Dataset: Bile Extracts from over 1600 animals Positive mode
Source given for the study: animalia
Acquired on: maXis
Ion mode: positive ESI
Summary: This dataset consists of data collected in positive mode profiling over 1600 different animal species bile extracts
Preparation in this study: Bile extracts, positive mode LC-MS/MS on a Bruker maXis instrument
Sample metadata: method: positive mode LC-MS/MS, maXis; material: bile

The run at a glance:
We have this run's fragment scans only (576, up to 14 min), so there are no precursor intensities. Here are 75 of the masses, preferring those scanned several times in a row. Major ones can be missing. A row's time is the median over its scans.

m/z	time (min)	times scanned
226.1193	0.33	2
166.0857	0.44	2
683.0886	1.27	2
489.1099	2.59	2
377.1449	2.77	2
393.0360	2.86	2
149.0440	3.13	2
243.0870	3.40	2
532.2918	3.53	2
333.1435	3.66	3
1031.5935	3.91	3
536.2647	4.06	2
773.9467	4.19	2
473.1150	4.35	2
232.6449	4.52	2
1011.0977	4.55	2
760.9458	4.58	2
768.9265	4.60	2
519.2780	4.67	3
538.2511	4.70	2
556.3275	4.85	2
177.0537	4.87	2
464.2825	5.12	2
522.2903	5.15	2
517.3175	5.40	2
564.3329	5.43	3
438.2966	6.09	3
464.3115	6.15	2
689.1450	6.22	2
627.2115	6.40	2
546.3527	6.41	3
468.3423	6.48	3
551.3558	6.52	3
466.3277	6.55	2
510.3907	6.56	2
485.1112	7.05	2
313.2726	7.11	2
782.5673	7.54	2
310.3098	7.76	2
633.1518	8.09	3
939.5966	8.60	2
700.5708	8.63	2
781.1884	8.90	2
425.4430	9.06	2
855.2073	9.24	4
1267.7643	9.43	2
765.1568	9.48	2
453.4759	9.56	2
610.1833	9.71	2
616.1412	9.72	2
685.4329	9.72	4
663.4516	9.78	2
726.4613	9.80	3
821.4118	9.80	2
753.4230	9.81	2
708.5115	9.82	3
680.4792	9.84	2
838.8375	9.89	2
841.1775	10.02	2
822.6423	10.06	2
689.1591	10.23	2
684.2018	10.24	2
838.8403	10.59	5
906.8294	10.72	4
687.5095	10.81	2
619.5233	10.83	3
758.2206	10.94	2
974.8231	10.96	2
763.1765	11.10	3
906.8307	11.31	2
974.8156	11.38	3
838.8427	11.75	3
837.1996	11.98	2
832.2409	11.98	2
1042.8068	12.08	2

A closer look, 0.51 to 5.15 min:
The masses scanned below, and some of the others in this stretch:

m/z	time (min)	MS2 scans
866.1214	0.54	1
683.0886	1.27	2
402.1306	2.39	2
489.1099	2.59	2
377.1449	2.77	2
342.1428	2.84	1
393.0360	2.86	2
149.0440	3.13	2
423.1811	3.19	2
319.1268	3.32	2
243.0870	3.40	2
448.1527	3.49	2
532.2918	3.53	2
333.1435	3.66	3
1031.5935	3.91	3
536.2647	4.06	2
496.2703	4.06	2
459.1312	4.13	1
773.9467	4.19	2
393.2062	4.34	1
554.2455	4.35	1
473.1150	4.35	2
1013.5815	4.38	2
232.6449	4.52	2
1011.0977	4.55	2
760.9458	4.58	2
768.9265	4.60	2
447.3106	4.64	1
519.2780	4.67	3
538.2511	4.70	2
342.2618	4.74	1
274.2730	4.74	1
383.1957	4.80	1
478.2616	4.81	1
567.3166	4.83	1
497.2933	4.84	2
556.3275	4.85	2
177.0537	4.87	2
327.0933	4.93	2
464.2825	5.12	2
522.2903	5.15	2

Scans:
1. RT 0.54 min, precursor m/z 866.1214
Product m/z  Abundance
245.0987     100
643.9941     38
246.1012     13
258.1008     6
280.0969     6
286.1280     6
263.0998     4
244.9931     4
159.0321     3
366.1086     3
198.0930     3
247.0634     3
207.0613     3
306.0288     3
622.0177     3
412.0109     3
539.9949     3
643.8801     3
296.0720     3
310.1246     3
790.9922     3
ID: Tentative composition C25H39N7O19P3S+. (p = 0.68)

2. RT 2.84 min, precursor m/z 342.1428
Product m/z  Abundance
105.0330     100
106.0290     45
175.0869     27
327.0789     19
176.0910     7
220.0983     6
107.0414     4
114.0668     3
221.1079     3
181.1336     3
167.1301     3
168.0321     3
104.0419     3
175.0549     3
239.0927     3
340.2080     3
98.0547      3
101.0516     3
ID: C18H20N3O4+; most likely C18H19N3O4 as [M+H]+. No structure assigned. (p = 0.94). Likely class: Carboxylic acids and derivatives.
Annotated peaks: 105.0330 C7H5O+; 106.0290 C6H4NO+
Chance of each structure for C18H19N3O4 [M+H]+: O=C(NCCCC(NC(=O)c1cccnc1)C(=O)O)c1ccccc1 (in silico) (14%); O=C(NCCCC(NC(=O)c1ccccc1)C(=O)O)c1cccnc1 (in silico) (11%); other (75%)

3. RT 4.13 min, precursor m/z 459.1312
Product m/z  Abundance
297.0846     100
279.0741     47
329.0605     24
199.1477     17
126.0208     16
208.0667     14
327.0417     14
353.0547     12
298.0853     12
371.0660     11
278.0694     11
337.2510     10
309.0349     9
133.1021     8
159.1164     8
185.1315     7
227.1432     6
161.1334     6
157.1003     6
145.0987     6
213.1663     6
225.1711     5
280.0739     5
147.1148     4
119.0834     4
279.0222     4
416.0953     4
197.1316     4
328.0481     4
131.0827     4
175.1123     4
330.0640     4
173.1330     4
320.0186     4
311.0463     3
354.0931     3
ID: Small ions: 159.1164 C12H15+, 157.1003 C12H13+.

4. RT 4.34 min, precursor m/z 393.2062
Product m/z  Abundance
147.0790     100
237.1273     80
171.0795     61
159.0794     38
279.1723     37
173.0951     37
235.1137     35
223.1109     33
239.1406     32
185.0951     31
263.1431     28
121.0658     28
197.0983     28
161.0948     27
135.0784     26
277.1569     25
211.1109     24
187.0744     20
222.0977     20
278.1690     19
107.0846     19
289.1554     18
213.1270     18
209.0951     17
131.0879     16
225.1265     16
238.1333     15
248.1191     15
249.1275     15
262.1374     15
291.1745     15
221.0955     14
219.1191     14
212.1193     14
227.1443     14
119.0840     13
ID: [M+H]+ of Dexamethasone (C22H29FO5); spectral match. CC1CC2C3CCC4=CC(=O)C=CC4(C)C3(F)C(O)CC2(C)C1(O)C(=O)CO The isomer CC1CC2C3CC=C4CC(=O)C=CC4(C)C3(F)C(O)CC2(C)C1(O)C(=O)CO fits about as well. Compound class: Lipids and lipid-like molecules / Steroids and steroid derivatives.
Annotated peaks: 107.0846 C8H11+; 119.0840 C9H11+; 121.0658 C5H10FO2+; 147.0790 C10H11O+; 159.0794 C11H11O+; 161.0948 C11H13O+; 171.0795 C12H11O+; 173.0951 C12H13O+; 185.0951 C13H13O+; 187.0744 C12H11O2+; 221.0955 C13H14FO2+ loss of C9H16O3; 223.1109 C13H16FO2+ loss of C9H14O3; 237.1273 C14H18FO2+ loss of C8H12O3; 239.1406 C17H19O+ loss of C5H11FO4; 249.1275 C15H18FO2+ loss of C7H12O3; 263.1431 C16H20FO2+ loss of C6H10O3; 277.1569 C20H21O+; 279.1723 C20H23O+; 291.1745 C18H24FO2+ loss of C4H6O3

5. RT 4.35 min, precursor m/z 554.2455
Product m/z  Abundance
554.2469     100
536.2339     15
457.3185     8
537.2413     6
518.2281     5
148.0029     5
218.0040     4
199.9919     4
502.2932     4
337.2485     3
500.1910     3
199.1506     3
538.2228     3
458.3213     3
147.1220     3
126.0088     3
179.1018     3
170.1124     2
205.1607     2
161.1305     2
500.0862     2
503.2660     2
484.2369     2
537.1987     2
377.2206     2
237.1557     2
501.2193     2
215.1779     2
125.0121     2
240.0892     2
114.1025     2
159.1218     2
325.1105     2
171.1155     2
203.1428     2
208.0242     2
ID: Tentative composition C29H36N3O8+. This scan alone may not settle the call. (p = 0.71).
Annotated peaks: 114.1025 C5H12N3+; 171.1155 C13H15+; 179.1018 C6H15N2O4+; 203.1428 C14H19O+; 215.1779 C16H23+; 218.0040 C5H4N3O7+; 240.0892 C14H12N2O2+•; 377.2206 C24H29N2O2+ loss of C5H7NO6; 500.1910 C29H28N2O6+•; 501.2193 C26H33N2O8+ loss of C3H3N; 518.2281 C29H32N3O6+ loss of 2 H2O; 536.2339 C29H34N3O7+ loss of H2O; 537.2413 C29H35N3O7+•; 554.2469 C29H36N3O8+ (precursor)

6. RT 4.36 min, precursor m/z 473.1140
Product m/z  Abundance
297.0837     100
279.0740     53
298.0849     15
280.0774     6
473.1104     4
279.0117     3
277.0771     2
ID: C20H20F3N2O8+; most likely C20H19F3N2O8 as [M+H]+. No structure assigned. (p = 0.73).
Annotated peaks: 297.0837 C14H12F3N2O2+ loss of C6H8O6; 473.1104 C20H20F3N2O8+ (precursor)

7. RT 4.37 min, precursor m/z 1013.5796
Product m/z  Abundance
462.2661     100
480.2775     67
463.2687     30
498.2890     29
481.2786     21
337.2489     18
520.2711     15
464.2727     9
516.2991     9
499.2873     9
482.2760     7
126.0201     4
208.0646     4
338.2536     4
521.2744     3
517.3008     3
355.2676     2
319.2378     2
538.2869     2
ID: Tentative composition C52H89N2O13S2+. This ion alone may not settle the call. (p = 0.88).
Annotated peaks: 337.2489 C16H37N2O3S+; 482.2760 C22H44NO8S+

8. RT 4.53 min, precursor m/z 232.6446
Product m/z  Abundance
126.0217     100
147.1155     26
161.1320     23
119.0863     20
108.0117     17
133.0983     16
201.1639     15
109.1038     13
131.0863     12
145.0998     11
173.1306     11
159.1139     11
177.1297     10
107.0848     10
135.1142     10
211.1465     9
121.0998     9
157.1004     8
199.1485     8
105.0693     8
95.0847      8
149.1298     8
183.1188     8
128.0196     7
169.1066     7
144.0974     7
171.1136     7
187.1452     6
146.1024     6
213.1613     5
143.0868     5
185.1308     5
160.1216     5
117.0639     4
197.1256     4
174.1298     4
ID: No annotation.

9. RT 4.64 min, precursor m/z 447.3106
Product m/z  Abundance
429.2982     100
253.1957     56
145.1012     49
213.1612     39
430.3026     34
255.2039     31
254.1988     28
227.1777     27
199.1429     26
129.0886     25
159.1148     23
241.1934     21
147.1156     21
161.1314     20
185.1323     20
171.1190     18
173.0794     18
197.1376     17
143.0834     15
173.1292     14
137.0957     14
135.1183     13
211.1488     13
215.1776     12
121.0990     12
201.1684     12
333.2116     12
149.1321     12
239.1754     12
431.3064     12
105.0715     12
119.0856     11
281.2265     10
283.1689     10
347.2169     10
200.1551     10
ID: Composition C27H43O5+; not identified further. This scan alone may not settle the call.

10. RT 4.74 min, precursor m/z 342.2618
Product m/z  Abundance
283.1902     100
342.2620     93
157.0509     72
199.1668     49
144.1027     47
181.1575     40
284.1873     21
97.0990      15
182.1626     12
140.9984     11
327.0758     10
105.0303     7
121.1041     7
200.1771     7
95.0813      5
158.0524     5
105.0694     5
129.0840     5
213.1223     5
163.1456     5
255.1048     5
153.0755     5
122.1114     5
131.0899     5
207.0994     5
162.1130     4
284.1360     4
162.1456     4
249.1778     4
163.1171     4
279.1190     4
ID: Tentative composition C19H36NO4+. This scan alone may not settle the call.

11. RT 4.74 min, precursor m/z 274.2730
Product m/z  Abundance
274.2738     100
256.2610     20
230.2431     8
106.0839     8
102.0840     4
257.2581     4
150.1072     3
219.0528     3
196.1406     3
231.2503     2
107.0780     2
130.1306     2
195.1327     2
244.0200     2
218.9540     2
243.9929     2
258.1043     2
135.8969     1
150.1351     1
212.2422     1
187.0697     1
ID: C16H36NO2+; most likely C16H35NO2 as [M+H]+. No structure assigned.

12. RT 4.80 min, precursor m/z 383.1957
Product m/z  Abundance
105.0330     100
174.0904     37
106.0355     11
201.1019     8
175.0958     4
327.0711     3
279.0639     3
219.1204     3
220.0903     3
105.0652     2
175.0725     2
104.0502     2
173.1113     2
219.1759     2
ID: Composition C22H27N2O4+; not identified further. (p = 0.98).
Annotated peaks: 105.0330 C7H5O+; 174.0904 C11H12NO+; 201.1019 C12H13N2O+ loss of C10H14O3

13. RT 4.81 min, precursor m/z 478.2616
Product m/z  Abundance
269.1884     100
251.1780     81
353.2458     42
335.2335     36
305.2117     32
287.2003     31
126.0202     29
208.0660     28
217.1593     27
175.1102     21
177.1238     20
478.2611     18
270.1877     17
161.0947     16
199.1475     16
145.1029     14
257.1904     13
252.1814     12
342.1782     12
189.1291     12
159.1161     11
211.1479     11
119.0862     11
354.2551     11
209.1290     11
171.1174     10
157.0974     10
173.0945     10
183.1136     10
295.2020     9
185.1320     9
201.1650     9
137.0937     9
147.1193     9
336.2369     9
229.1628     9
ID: Tentative composition C26H40NO5S+. (p = 0.86). Likely class: Steroids and steroid derivatives.
Annotated peaks: 145.1029 C8H17S+; 147.1193 C8H19S+; 159.1161 C12H15+; 161.0947 C11H13O+; 173.0945 C12H13O+; 175.1102 C12H15O+; 185.1320 C14H17+; 189.1291 C10H21OS+; 199.1475 C15H19+; 211.1479 C16H19+; 251.1780 C19H23+; 269.1884 C19H25O+; 270.1877 C15H28NOS+; 287.2003 C19H27O2+ loss of C7H13NO3S; 305.2117 C16H33O3S+ loss of C10H7NO2; 335.2335 C24H31O+; 353.2458 C24H33O2+ loss of C2H7NO3S; 478.2611 C26H40NO5S+ (precursor)

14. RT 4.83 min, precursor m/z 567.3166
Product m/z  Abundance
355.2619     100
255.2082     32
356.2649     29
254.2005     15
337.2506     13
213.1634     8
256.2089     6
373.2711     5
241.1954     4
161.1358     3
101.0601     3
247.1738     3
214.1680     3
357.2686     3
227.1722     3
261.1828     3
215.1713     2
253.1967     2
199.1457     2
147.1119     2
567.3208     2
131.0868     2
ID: Composition C30H47O10+; not identified further. (p = 1.00).
Annotated peaks: 213.1634 C16H21+; 254.2005 C19H26+•; 255.2082 C19H27+; 337.2506 C24H33O+; 355.2619 C24H35O2+; 373.2711 C24H37O3+ loss of C6H10O7

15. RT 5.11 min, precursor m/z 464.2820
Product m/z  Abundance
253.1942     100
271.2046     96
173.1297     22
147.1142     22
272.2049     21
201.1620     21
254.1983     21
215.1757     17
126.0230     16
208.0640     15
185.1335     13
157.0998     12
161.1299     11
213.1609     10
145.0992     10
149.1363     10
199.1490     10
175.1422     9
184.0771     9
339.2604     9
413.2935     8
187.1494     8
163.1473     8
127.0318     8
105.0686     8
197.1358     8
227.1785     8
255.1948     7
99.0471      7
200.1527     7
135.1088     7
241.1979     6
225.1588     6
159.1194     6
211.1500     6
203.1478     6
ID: Composition C26H42NO4S+; not identified further. (p = 0.98). Likely class: Steroids and steroid derivatives.
Annotated peaks: 105.0686 C8H9+; 157.0998 C12H13+; 159.1194 C9H19S+; 163.1473 C12H19+; 197.1358 C12H21S+; 201.1620 C15H21+; 211.1500 C13H23S+; 227.1785 C17H23+; 241.1979 C15H29S+; 253.1942 C19H25+; 255.1948 C15H27O3+; 271.2046 C19H27O+ loss of C7H15NO3S

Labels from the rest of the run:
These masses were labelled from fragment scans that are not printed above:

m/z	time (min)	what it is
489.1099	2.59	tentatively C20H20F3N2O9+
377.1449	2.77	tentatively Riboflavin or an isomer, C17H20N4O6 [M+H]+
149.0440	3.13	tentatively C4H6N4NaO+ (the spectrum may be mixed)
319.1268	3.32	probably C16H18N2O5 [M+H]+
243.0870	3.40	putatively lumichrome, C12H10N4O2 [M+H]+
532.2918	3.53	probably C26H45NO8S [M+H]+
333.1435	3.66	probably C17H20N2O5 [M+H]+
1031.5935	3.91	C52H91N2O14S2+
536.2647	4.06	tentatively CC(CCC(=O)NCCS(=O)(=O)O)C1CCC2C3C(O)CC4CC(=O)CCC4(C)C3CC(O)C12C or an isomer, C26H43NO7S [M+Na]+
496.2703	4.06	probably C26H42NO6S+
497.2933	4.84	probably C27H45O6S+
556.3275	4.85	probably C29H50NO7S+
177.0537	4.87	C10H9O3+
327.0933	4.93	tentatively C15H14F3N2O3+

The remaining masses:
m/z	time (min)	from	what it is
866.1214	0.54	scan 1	tentatively C25H39N7O19P3S+
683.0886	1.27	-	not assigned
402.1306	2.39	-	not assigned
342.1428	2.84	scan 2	probably C18H19N3O4 [M+H]+
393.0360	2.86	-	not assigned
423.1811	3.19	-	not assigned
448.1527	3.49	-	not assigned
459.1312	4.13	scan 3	not assigned
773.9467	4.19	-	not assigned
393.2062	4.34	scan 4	putatively Dexamethasone or an isomer, C22H29FO5 [M+H]+
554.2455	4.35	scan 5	tentatively C29H36N3O8+
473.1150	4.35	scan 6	probably C20H19F3N2O8 [M+H]+
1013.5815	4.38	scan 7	tentatively C52H89N2O13S2+
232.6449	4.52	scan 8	not assigned
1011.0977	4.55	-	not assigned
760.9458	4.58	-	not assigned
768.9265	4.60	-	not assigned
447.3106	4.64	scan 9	probably C27H43O5+
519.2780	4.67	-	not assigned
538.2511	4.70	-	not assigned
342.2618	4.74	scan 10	tentatively C19H36NO4+
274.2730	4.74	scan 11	probably C16H35NO2 [M+H]+
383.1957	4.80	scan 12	C22H27N2O4+
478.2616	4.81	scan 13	tentatively C26H40NO5S+
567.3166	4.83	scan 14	C30H47O10+
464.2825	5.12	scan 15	C26H42NO4S+
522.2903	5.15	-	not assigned